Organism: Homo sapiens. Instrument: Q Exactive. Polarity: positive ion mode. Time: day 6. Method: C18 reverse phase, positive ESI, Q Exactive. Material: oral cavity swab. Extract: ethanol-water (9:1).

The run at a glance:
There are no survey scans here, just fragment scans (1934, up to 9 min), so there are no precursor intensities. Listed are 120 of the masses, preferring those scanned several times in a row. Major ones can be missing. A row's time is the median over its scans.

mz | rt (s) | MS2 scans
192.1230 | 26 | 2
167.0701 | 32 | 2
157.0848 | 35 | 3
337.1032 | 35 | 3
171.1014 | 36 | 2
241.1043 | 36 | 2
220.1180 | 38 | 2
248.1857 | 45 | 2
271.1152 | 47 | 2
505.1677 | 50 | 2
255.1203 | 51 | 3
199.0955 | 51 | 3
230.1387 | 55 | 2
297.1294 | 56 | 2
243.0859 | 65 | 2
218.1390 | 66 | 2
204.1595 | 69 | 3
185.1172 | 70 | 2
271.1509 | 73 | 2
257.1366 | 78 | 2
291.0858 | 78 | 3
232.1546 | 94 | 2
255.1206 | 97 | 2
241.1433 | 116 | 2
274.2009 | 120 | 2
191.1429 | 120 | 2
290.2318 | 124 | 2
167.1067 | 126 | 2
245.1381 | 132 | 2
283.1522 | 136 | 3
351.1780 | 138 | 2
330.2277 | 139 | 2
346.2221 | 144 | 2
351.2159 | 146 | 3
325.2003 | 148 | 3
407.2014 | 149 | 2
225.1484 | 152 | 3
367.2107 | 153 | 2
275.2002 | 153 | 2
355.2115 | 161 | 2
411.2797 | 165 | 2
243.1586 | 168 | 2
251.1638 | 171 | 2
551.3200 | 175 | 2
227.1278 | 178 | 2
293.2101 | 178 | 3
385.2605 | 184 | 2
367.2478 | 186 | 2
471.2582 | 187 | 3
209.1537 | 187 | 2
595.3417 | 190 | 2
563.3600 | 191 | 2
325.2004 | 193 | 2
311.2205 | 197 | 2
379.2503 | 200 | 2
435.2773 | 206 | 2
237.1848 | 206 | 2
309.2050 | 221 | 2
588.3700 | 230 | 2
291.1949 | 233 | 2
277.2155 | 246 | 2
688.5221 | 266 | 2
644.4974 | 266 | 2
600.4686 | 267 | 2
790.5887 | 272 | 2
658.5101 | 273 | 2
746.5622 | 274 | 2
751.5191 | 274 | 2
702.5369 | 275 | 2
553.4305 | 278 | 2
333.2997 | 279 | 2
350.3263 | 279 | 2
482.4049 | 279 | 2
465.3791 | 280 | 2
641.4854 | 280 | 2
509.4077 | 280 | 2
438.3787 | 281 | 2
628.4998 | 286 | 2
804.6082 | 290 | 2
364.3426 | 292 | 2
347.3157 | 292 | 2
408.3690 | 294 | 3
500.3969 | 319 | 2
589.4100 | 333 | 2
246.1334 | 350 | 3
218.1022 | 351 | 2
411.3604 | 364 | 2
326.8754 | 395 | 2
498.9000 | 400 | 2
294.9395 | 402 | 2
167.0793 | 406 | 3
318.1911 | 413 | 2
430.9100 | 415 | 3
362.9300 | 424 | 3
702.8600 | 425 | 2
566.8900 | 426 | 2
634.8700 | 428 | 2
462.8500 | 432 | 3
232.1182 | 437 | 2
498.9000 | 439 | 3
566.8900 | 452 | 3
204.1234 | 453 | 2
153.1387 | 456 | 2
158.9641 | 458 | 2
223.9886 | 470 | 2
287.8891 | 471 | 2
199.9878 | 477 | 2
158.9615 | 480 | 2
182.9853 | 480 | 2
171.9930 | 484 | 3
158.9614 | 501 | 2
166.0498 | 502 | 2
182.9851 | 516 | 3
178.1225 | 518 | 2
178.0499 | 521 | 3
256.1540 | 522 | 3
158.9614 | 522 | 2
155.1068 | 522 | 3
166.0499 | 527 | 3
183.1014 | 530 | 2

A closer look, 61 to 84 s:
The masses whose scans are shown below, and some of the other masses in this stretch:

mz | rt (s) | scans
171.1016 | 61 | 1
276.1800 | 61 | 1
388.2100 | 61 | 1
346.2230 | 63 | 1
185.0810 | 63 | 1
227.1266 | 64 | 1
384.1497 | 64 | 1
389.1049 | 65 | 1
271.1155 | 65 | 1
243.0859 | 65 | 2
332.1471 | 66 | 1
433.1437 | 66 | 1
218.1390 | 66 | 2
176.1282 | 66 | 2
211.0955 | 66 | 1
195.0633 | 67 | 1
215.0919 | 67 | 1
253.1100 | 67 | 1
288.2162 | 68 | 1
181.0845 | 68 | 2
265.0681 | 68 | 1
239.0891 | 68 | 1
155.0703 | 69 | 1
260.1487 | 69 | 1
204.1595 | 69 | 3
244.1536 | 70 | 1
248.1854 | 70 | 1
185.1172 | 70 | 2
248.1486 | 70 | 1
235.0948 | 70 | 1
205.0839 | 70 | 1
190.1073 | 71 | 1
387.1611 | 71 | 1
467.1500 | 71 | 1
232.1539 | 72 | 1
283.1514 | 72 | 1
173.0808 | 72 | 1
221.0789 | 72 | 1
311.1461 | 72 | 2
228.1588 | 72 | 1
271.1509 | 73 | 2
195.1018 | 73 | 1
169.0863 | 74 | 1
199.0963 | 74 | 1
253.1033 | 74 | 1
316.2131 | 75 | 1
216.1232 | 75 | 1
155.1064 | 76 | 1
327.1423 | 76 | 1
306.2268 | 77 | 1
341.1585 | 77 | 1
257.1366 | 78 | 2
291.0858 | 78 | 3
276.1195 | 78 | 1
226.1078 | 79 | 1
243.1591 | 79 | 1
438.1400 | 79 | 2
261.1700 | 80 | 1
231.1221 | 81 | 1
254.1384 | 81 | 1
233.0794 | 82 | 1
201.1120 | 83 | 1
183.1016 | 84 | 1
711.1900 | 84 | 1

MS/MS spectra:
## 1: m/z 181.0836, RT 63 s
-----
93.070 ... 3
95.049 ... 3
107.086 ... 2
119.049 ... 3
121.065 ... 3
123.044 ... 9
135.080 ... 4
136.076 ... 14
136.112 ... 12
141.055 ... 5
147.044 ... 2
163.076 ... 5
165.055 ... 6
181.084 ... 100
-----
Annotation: Best ion formula, uncertain: C8H14NaO3+. A better scan would help confirm this.

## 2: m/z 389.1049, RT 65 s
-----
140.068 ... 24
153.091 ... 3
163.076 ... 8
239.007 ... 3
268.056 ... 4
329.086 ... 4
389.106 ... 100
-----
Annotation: Ion formula C14H22NaO11+; adduct and structure open. Another ion of the same compound would help confirm this.

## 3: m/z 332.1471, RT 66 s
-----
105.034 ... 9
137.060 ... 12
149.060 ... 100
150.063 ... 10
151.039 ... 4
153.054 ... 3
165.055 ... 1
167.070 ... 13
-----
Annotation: [M+NH4]+ of C18H18O5; best candidate, uncertain: Diethylene glycol dibenzoate, O=C(OCCOCCOC(=O)c1ccccc1)c1ccccc1. Confidence 0.68.
Ranked candidates for C18H18O5 [M+NH4]+: Diethylene glycol dibenzoate, O=C(OCCOCCOC(=O)c1ccccc1)c1ccccc1, p=0.68 | none of these, p=0.32
Peak formulas, by exact mass: 105.034 = C7H5O+ | 137.060 = C8H9O2+ (C10H13NO3 lost) | 149.060 = C9H9O2+ (C9H13NO3 lost) | 151.039 = C8H7O3+ (C10H15NO2 lost) | 167.070 = C9H11O3+ (C9H11NO2 lost)

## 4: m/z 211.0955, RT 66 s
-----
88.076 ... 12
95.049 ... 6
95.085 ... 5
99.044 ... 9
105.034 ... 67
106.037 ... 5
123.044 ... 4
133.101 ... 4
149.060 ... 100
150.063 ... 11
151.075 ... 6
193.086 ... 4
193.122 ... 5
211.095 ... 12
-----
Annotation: [M+H]+ of C11H14O4; best candidate, uncertain: 2-(2-Hydroxyethoxy)ethyl benzoate, O=C(OCCOCCO)c1ccccc1. A better scan would help confirm this. Confidence 0.51.
Ranked candidates for C11H14O4 [M+H]+: 2-(2-Hydroxyethoxy)ethyl benzoate, O=C(OCCOCCO)c1ccccc1, p=0.51 | none of these, p=0.49
Peak formulas, by exact mass: 95.049 = C6H7O+ (C5H8O3 lost) | 95.085 = C7H11+ (C4H4O4 lost) | 99.044 = C5H7O2+ (C6H8O2 lost) | 105.034 = C7H5O+ (C4H10O3 lost) | 149.060 = C9H9O2+ (C2H6O2 lost) | 151.075 = C9H11O2+ (C2H4O2 lost) | 193.086 = C11H13O3+ (H2O lost) | 211.095 = C11H15O4+ (precursor)

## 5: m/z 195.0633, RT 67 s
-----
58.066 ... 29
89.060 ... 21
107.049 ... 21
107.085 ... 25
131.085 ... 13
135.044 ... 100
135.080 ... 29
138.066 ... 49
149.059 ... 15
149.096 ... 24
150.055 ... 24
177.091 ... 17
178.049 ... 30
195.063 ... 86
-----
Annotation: Best ion formula, uncertain: C8H12NaO4+. A better scan would help confirm this. Confidence 0.77.
Peak formulas, by exact mass: 89.060 = C4H9O2+ (C4H3NaO2 lost) | 107.049 = C7H7O+ | 135.044 = C8H7O2+ | 195.063 = C8H12NaO4+ (precursor)

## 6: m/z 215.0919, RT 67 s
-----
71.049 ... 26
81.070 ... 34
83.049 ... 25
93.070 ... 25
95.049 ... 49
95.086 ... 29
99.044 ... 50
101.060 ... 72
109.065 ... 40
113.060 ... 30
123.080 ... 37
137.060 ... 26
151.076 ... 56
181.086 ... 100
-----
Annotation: Best ion formula, uncertain: C10H15O5+. Confidence 0.58.
Peak formulas, by exact mass: 71.049 = C4H7O+ (C6H8O4 lost) | 81.070 = C6H9+ (C4H6O5 lost) | 83.049 = C5H7O+ (C5H8O4 lost) | 93.070 = C7H9+ (C3H6O5 lost) | 95.049 = C6H7O+ (C4H8O4 lost) | 95.086 = C7H11+ (C3H4O5 lost) | 99.044 = C5H7O2+ (C5H8O3 lost) | 101.060 = C5H9O2+ (C5H6O3 lost) | 109.065 = C7H9O+ (C3H6O4 lost) | 113.060 = C6H9O2+ (C4H6O3 lost) | 137.060 = C8H9O2+ (C2H6O3 lost) | 151.076 = C9H11O2+ (CH2O2 + H2O lost)

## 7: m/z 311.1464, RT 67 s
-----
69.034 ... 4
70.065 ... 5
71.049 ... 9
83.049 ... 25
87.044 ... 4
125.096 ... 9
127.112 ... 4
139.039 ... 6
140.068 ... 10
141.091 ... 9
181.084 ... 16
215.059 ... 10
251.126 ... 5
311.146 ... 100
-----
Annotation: Mass differences fit C2H4O2 to 251.126. Low-mass fragments fit 141.091 C8H13O2+, 127.112 C8H15O+, 87.044 C4H7O2+, 83.049 C5H7O+, 71.049 C4H7O+, 70.065 C4H8N+, 69.034 C4H5O+.

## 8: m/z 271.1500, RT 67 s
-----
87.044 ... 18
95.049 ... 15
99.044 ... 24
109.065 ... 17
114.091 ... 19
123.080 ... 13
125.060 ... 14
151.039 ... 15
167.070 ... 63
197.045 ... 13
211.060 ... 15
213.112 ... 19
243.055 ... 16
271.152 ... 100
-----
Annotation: Low-mass fragments fit 87.044 C4H7O2+.

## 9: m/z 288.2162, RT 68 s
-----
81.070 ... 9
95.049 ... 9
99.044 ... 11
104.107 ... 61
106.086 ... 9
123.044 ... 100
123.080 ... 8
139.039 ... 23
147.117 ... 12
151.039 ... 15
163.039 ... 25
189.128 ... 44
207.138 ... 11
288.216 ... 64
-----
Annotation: Best ion formula, uncertain: C15H30NO4+. A better scan would help confirm this. Confidence 0.72.
Peak formulas, by exact mass: 81.070 = C6H9+ | 95.049 = C6H7O+ | 99.044 = C5H7O2+ (C10H23NO2 lost) | 104.107 = C5H14NO+ (C10H16O3 lost) | 106.086 = C4H12NO2+ (C11H18O2 lost) | 123.044 = C7H7O2+ | 139.039 = C7H7O3+ | 147.117 = C11H15+ | 189.128 = C13H17O+ | 207.138 = C13H19O2+ | 288.216 = C15H30NO4+ (precursor)

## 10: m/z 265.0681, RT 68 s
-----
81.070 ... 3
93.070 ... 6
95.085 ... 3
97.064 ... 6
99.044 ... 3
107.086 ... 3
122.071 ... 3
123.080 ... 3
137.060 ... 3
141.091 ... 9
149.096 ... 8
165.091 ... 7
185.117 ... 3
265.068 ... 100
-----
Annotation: Low-mass fragments fit 107.086 C8H11+, 95.085 C7H11+, 93.070 C7H9+, 81.070 C6H9+.

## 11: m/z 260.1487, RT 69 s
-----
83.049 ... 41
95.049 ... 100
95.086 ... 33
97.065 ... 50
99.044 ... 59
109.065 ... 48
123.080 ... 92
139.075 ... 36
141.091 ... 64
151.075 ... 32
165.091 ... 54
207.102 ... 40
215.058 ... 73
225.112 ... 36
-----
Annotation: Ion C12H22NO5+, likely [M+NH4]+ of C12H18O5; structure open. Confidence 0.87.
Peak formulas, by exact mass: 83.049 = C5H7O+ (C7H15NO4 lost) | 95.049 = C6H7O+ (C6H15NO4 lost) | 95.086 = C7H11+ (C5H11NO5 lost) | 97.065 = C6H9O+ (C6H13NO4 lost) | 99.044 = C5H7O2+ (C7H15NO3 lost) | 109.065 = C7H9O+ (C5H13NO4 lost) | 139.075 = C8H11O2+ (C4H11NO3 lost) | 141.091 = C8H13O2+ (C4H9NO3 lost) | 151.075 = C9H11O2+ | 165.091 = C10H13O2+ | 207.102 = C12H15O3+ (2 H2O + NH3 lost) | 225.112 = C12H17O4+ (H2O + NH3 lost)

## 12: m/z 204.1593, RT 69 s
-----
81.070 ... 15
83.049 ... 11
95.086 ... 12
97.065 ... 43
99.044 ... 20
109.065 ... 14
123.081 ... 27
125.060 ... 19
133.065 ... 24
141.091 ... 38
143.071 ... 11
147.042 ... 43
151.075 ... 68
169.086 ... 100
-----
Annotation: Best ion formula, uncertain: C10H22NO3+. Much of the strong signal is not assigned to this ion.

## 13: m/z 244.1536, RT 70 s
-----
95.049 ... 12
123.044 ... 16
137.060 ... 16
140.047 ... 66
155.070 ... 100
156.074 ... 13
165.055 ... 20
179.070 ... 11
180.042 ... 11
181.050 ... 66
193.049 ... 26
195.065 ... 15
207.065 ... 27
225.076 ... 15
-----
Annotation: Ion C12H22NO4+, likely [M+NH4]+ of C12H18O4; structure open. Much of the strong signal is not assigned to this ion.

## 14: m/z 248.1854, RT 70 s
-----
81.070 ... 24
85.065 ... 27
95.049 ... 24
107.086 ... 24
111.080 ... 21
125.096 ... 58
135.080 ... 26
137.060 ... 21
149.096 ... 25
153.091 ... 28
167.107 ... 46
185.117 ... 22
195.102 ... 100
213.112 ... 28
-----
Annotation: Ion C12H26NO4+, likely [M+NH4]+ of C12H22O4; structure open. Confidence 0.91.
Peak formulas, by exact mass: 81.070 = C6H9+ | 85.065 = C5H9O+ (C7H17NO3 lost) | 95.049 = C6H7O+ | 107.086 = C8H11+ | 111.080 = C7H11O+ | 149.096 = C10H13O+ | 153.091 = C9H13O2+ | 167.107 = C10H15O2+ | 185.117 = C10H17O3+

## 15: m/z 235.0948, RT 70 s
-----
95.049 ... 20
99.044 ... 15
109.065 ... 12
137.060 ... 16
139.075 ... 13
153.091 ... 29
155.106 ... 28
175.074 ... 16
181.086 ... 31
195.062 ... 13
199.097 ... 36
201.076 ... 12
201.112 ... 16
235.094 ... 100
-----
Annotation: Mass differences fit C2H4O2 to 175.074. Low-mass fragments fit 109.065 C7H9O+, 99.044 C5H7O2+.

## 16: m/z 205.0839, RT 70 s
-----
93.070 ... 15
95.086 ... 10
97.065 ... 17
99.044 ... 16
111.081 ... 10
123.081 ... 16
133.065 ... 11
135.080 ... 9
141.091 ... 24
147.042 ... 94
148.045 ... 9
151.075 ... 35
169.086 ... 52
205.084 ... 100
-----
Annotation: Best ion formula, uncertain: C10H14NaO3+. A better scan would help confirm this. Confidence 0.85.
Peak formulas, by exact mass: 93.070 = C7H9+ (C3H5NaO3 lost) | 95.086 = C7H11+ (C3H3NaO3 lost) | 97.065 = C6H9O+ (C4H5NaO2 lost) | 99.044 = C5H7O2+ (C5H7NaO lost) | 111.081 = C7H11O+ (C3H3NaO2 lost) | 133.065 = C9H9O+ | 141.091 = C8H13O2+ (C2HNaO lost) | 147.042 = C7H8NaO2+ (C3H6O lost) | 151.075 = C9H11O2+ (CH3NaO lost) | 169.086 = C9H13O3+ (CHNa lost) | 205.084 = C10H14NaO3+ (precursor)

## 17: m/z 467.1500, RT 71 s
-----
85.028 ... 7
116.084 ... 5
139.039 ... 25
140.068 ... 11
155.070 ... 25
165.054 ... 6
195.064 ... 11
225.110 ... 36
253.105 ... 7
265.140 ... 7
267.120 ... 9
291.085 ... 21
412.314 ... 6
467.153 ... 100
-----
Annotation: Best ion formula, uncertain: C20H28NaO11+. A better scan would help confirm this. Confidence 0.61.
Ranked candidates for C20H28O11 [M+Na]+: C=CC1C(OC2OC(CO)C(O)C(O)C2O)OC=C(C(=O)OC)C1C=CCC(=O)OC, p=0.11 | none of these, p=0.89
Peak formulas, by exact mass: 85.028 = C4H5O2+ | 139.039 = C7H7O3+ | 155.070 = C8H11O3+ | 165.054 = C9H9O3+ | 195.064 = C8H12NaO4+ | 225.110 = C10H18NaO4+ | 253.105 = C11H18NaO5+ | 265.140 = C13H22NaO4+ | 267.120 = C12H20NaO5+ | 467.153 = C20H28NaO11+ (precursor)

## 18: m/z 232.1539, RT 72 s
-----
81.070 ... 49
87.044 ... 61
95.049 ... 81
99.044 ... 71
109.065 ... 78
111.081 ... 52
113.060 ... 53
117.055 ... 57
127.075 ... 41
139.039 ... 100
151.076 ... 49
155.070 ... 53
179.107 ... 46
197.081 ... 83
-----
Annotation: Best ion formula, uncertain: C11H22NO4+. Confidence 0.83.
Peak formulas, by exact mass: 81.070 = C6H9+ (C5H13NO4 lost) | 87.044 = C4H7O2+ (C7H15NO2 lost) | 95.049 = C6H7O+ | 99.044 = C5H7O2+ (C6H15NO2 lost) | 109.065 = C7H9O+ | 111.081 = C7H11O+ (C4H11NO3 lost) | 113.060 = C6H9O2+ (C5H13NO2 lost) | 117.055 = C5H9O3+ (C6H13NO lost) | 127.075 = C7H11O2+ (C4H11NO2 lost) | 151.076 = C9H11O2+ | 155.070 = C8H11O3+ | 179.107 = C11H15O2+ (2 H2O + NH3 lost)

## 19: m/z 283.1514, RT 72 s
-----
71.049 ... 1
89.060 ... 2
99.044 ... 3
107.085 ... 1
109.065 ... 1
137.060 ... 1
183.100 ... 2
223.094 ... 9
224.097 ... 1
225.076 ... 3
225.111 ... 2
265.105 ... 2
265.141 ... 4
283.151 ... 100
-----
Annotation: Ion C13H24NaO5+, likely [M+Na]+ of C13H24O5; structure open. Confidence 0.78.
Peak formulas, by exact mass: 71.049 = C4H7O+ | 89.060 = C4H9O2+ (C9H15NaO3 lost) | 99.044 = C5H7O2+ (C8H17NaO3 lost) | 107.085 = C8H11+ | 109.065 = C7H9O+ | 137.060 = C8H9O2+ | 183.100 = C8H16NaO3+ (C5H8O2 lost) | 223.094 = C10H16NaO4+ (C3H8O lost) | 225.111 = C10H18NaO4+ (C3H6O lost) | 265.141 = C13H22NaO4+ (H2O lost) | 283.151 = C13H24NaO5+ (precursor)

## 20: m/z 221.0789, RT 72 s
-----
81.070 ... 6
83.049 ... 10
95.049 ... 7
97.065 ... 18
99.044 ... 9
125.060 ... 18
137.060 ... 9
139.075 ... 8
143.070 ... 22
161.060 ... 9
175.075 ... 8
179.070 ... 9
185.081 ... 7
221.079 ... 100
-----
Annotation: Best ion formula, uncertain: C10H14NaO4+. Confidence 0.61.
Ranked candidates for C10H14O4 [M+Na]+: 3,4-diacetylhexane-2,5-dione, CC(=O)C(C(C)=O)C(C(C)=O)C(C)=O, p=0.10 | none of these, p=0.90
Peak formulas, by exact mass: 81.070 = C6H9+ (C4H5NaO4 lost) | 83.049 = C5H7O+ (C5H7NaO3 lost) | 95.049 = C6H7O+ (C4H7NaO3 lost) | 97.065 = C6H9O+ (C4H5NaO3 lost) | 99.044 = C5H7O2+ (C5H7NaO2 lost) | 125.060 = C7H9O2+ (C3H5NaO2 lost) | 137.060 = C8H9O2+ (C2H5NaO2 lost) | 139.075 = C8H11O2+ (C2H3NaO2 lost) | 143.070 = C7H11O3+ (C3H3NaO lost) | 161.060 = C10H9O2+ | 179.070 = C10H11O3+ | 185.081 = C9H13O4+ (CHNa lost) | 221.079 = C10H14NaO4+ (precursor)

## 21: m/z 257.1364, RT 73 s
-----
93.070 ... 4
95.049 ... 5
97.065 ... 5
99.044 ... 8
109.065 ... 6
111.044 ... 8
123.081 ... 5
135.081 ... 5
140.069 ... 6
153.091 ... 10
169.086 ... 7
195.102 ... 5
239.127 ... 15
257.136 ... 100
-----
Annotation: Mass differences fit H2O to 239.127. Low-mass fragments fit 93.070 C7H9+.

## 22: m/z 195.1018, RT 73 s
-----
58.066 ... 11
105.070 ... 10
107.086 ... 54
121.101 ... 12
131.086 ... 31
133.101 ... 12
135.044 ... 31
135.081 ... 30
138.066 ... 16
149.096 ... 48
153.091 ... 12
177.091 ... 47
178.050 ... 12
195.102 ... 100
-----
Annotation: Ion C11H15O3+, likely [M+H]+ of C11H14O3; structure open. Confidence 0.83.
Peak formulas, by exact mass: 105.070 = C8H9+ (C3H6O3 lost) | 107.086 = C8H11+ (C3H4O3 lost) | 131.086 = C10H11+ (CH2O2 + H2O lost) | 135.044 = C8H7O2+ (C3H8O lost) | 149.096 = C10H13O+ (CH2O2 lost) | 153.091 = C9H13O2+ (C2H2O lost) | 177.091 = C11H13O2+ (H2O lost) | 195.102 = C11H15O3+ (precursor)

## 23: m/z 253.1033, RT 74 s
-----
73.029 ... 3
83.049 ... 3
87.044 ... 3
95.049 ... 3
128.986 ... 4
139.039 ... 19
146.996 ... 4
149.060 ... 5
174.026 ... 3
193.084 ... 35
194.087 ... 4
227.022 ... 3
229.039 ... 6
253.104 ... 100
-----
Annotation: Ion C11H18NaO5+, likely [M+Na]+ of C11H18O5; structure open. Confidence 0.90.
Peak formulas, by exact mass: 73.029 = C3H5O2+ (C8H13NaO3 lost) | 83.049 = C5H7O+ (C6H11NaO4 lost) | 87.044 = C4H7O2+ (C7H11NaO3 lost) | 95.049 = C6H7O+ (C5H11NaO4 lost) | 139.039 = C7H7O3+ | 149.060 = C9H9O2+ | 193.084 = C9H14NaO3+ (C2H4O2 lost) | 253.104 = C11H18NaO5+ (precursor)

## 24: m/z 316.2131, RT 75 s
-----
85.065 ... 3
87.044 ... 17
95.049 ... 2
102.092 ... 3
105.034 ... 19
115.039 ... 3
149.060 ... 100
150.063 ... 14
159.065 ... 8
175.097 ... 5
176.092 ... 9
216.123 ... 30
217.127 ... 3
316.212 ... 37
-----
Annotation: Ion C16H30NO5+, likely [M+H]+ of C16H29NO5; structure open. A better scan would help confirm this. Confidence 0.85.
Ranked candidates for C16H29NO5 [M+H]+: COC(=O)CCC(=O)OCCN1C(C)(C)CC(O)CC1(C)C, p=0.40 | C=C(CC(=O)OC)OOCCN1C(C)(C)CC(O)CC1(C)C, p=0.05 | COC(=O)CCC(=O)OCCN1C(C)(C)CCC(O)C1(C)C, p=0.03 | none of these, p=0.52
Peak formulas, by exact mass: 87.044 = C4H7O2+ | 105.034 = C7H5O+ | 149.060 = C9H9O2+ | 159.065 = C7H11O4+ (C9H19NO lost) | 175.097 = C8H15O4+ (C8H15NO lost) | 176.092 = C7H14NO4+ (C9H16O lost) | 216.123 = C10H18NO4+ (C6H12O lost) | 316.212 = C16H30NO5+ (precursor)

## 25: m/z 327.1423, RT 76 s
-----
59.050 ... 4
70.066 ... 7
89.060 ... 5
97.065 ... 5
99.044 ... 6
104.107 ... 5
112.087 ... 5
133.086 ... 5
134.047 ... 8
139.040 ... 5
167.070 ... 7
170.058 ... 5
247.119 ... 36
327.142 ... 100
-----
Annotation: Low-mass fragments fit 104.107 C5H14NO+, 99.044 C5H7O2+, 97.065 C6H9O+, 89.060 C4H9O2+, 70.066 C4H8N+, 59.050 C3H7O+.

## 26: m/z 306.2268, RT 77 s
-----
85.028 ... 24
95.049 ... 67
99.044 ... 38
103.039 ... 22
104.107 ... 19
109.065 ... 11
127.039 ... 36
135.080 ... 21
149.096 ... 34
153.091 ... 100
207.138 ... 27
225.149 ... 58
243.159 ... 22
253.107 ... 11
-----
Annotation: Best ion formula, uncertain: C15H32NO5+. Confidence 0.69.
Peak formulas, by exact mass: 85.028 = C4H5O2+ | 95.049 = C6H7O+ | 99.044 = C5H7O2+ | 103.039 = C4H7O3+ | 109.065 = C7H9O+ | 127.039 = C6H7O3+ | 149.096 = C10H13O+ | 153.091 = C9H13O2+ | 207.138 = C13H19O2+ | 225.149 = C13H21O3+ | 243.159 = C13H23O4+

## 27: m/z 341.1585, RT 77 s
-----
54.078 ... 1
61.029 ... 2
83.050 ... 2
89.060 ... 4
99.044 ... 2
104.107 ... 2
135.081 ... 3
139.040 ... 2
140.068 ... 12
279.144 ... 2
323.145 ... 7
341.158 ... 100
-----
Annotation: Low-mass fragments fit 139.040 C7H7O3+, 104.107 C5H14NO+, 89.060 C4H9O2+, 83.050 C5H7O+, 61.029 C2H5O2+.

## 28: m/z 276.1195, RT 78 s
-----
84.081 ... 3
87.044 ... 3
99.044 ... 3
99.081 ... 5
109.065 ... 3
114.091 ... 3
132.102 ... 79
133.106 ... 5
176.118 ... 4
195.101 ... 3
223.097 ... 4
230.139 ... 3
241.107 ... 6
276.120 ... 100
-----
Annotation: Low-mass fragments fit 132.102 C6H14NO2+, 99.081 C6H11O+.

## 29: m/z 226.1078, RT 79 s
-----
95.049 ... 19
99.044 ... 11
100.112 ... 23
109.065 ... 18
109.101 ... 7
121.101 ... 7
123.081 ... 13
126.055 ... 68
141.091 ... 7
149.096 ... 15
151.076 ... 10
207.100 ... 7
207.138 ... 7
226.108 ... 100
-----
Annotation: Best ion formula, uncertain: C11H16NO4+. Confidence 0.65.
Peak formulas, by exact mass: 95.049 = C6H7O+ (C5H9NO3 lost) | 99.044 = C5H7O2+ (C6H9NO2 lost) | 109.065 = C7H9O+ (C4H7NO3 lost) | 109.101 = C8H13+ (C3H3NO4 lost) | 126.055 = C6H8NO2+ (C5H8O2 lost) | 141.091 = C8H13O2+ (C3H3NO2 lost) | 149.096 = C10H13O+ (CH3NO3 lost) | 151.076 = C9H11O2+ (C2H5NO2 lost) | 226.108 = C11H16NO4+ (precursor)

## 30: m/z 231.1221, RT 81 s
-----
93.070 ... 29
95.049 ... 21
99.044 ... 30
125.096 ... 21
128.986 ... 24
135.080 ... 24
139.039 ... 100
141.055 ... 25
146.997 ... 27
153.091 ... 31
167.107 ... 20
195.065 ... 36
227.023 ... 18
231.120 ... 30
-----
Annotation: Ion C11H19O5+, likely [M+H]+ of C11H18O5; structure open. A better scan would help confirm this. Confidence 0.70.
Peak formulas, by exact mass: 93.070 = C7H9+ (C4H10O5 lost) | 95.049 = C6H7O+ (C5H12O4 lost) | 99.044 = C5H7O2+ (C6H12O3 lost) | 141.055 = C7H9O3+ (C4H10O2 lost) | 153.091 = C9H13O2+ (C2H6O3 lost) | 167.107 = C10H15O2+ (CH2O2 + H2O lost)

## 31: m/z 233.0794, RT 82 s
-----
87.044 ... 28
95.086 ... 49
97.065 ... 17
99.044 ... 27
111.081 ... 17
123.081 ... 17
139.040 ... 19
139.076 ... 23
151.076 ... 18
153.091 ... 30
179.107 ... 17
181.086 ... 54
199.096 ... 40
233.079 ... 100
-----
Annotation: Best ion formula, uncertain: C11H14NaO4+. A better scan would help confirm this. Confidence 0.84.
Peak formulas, by exact mass: 87.044 = C4H7O2+ (C7H7NaO2 lost) | 95.086 = C7H11+ (C4H3NaO4 lost) | 97.065 = C6H9O+ (C5H5NaO3 lost) | 99.044 = C5H7O2+ (C6H7NaO2 lost) | 111.081 = C7H11O+ (C4H3NaO3 lost) | 139.040 = C7H7O3+ (C4H7NaO lost) | 139.076 = C8H11O2+ (C3H3NaO2 lost) | 151.076 = C9H11O2+ (C2H3NaO2 lost) | 153.091 = C9H13O2+ (C2HNaO2 lost) | 181.086 = C10H13O3+ (CHNaO lost) | 233.079 = C11H14NaO4+ (precursor)

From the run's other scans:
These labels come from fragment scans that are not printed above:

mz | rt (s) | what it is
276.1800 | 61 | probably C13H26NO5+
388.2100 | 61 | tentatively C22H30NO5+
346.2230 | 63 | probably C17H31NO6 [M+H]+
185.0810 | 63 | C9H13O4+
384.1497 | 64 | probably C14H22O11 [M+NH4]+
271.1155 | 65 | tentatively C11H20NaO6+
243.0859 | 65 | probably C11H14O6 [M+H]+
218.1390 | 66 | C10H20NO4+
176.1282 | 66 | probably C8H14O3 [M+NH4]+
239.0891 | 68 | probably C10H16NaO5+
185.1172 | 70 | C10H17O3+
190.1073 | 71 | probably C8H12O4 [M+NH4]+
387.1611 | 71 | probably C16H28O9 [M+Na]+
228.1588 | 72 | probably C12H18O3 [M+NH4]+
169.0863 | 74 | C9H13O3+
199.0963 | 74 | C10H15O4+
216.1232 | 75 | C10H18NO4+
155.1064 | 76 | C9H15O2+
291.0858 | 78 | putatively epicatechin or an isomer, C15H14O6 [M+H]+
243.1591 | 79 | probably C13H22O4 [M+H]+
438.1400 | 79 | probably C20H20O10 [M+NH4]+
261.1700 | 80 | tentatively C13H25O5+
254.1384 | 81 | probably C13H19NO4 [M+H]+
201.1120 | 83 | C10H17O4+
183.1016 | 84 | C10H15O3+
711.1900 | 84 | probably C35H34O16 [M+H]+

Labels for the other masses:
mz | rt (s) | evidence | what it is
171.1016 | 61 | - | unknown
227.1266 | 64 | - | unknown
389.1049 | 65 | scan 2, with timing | probably [M+Na]+ of the molecule that gives 384.1497 (C14H22O11)
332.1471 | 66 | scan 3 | tentatively Diethylene glycol dibenzoate, C18H18O5 [M+NH4]+, usually a lab contaminant
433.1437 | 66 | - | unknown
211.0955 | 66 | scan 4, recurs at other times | tentatively 2-(2-Hydroxyethoxy)ethyl benzoate, C11H14O4 [M+H]+, usually a lab contaminant (perhaps background, or a peak's tail)
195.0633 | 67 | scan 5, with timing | probably [M+Na]+ of the molecule that gives 190.1073 (C8H12O4)
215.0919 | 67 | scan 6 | tentatively C10H15O5+
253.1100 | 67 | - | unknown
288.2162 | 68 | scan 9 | tentatively C15H30NO4+
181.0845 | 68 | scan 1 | tentatively C8H14NaO3+
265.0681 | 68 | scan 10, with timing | probably [M+Na]+ of the molecule that gives 243.0859 (C11H14O6)
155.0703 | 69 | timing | probably [M+H-H2O]+ of the molecule that gives 190.1073 (C8H12O4)
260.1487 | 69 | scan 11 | probably C12H18O5 [M+NH4]+
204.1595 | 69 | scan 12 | tentatively C10H22NO3+ (the spectrum may be mixed)
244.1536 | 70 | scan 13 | probably C12H18O4 [M+NH4]+ (the spectrum may be mixed)
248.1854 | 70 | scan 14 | probably C12H22O4 [M+NH4]+
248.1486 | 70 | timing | probably [M+NH4]+ of the molecule that gives 253.1033 (C11H18O5)
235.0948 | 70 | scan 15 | unknown
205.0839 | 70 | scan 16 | tentatively C10H14NaO3+
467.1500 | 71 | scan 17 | tentatively C20H28NaO11+
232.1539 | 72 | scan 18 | tentatively C11H22NO4+
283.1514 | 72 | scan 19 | probably C13H24O5 [M+Na]+
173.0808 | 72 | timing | probably [M+H]+ of the molecule that gives 190.1073 (C8H12O4)
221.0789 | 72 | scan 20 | tentatively C10H14NaO4+
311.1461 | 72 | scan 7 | unknown
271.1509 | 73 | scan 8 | unknown
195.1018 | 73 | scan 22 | probably C11H14O3 [M+H]+
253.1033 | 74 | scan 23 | probably C11H18O5 [M+Na]+
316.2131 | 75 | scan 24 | probably C16H29NO5 [M+H]+
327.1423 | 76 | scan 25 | unknown
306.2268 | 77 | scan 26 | tentatively C15H32NO5+
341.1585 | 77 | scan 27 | unknown
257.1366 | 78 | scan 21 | unknown
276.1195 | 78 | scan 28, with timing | probably [M+Na]+ of the molecule that gives 254.1384 (C13H19NO4)
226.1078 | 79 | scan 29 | tentatively C11H16NO4+
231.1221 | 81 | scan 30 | probably C11H18O5 [M+H]+
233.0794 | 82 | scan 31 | tentatively C11H14NaO4+

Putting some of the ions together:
- At 64 s, 2 masses probably come from one molecule, C14H22O11: 384.1497 [M+NH4]+ and 389.1049 [M+Na]+.
- At 65 s, 2 masses probably come from one molecule, C11H14O6: 243.0859 [M+H]+ and 265.0681 [M+Na]+.
- At 71 s, 4 masses probably come from one molecule, C8H12O4: 190.1073 [M+NH4]+, 173.0808 [M+H]+, 195.0633 [M+Na]+ and 155.0703 [M+H-H2O]+.
- At 74 s, 2 masses probably come from one molecule, C11H18O5: 253.1033 [M+Na]+ and 248.1486 [M+NH4]+.
- At 81 s, 2 masses probably come from one molecule, C13H19NO4: 254.1384 [M+H]+ and 276.1195 [M+Na]+.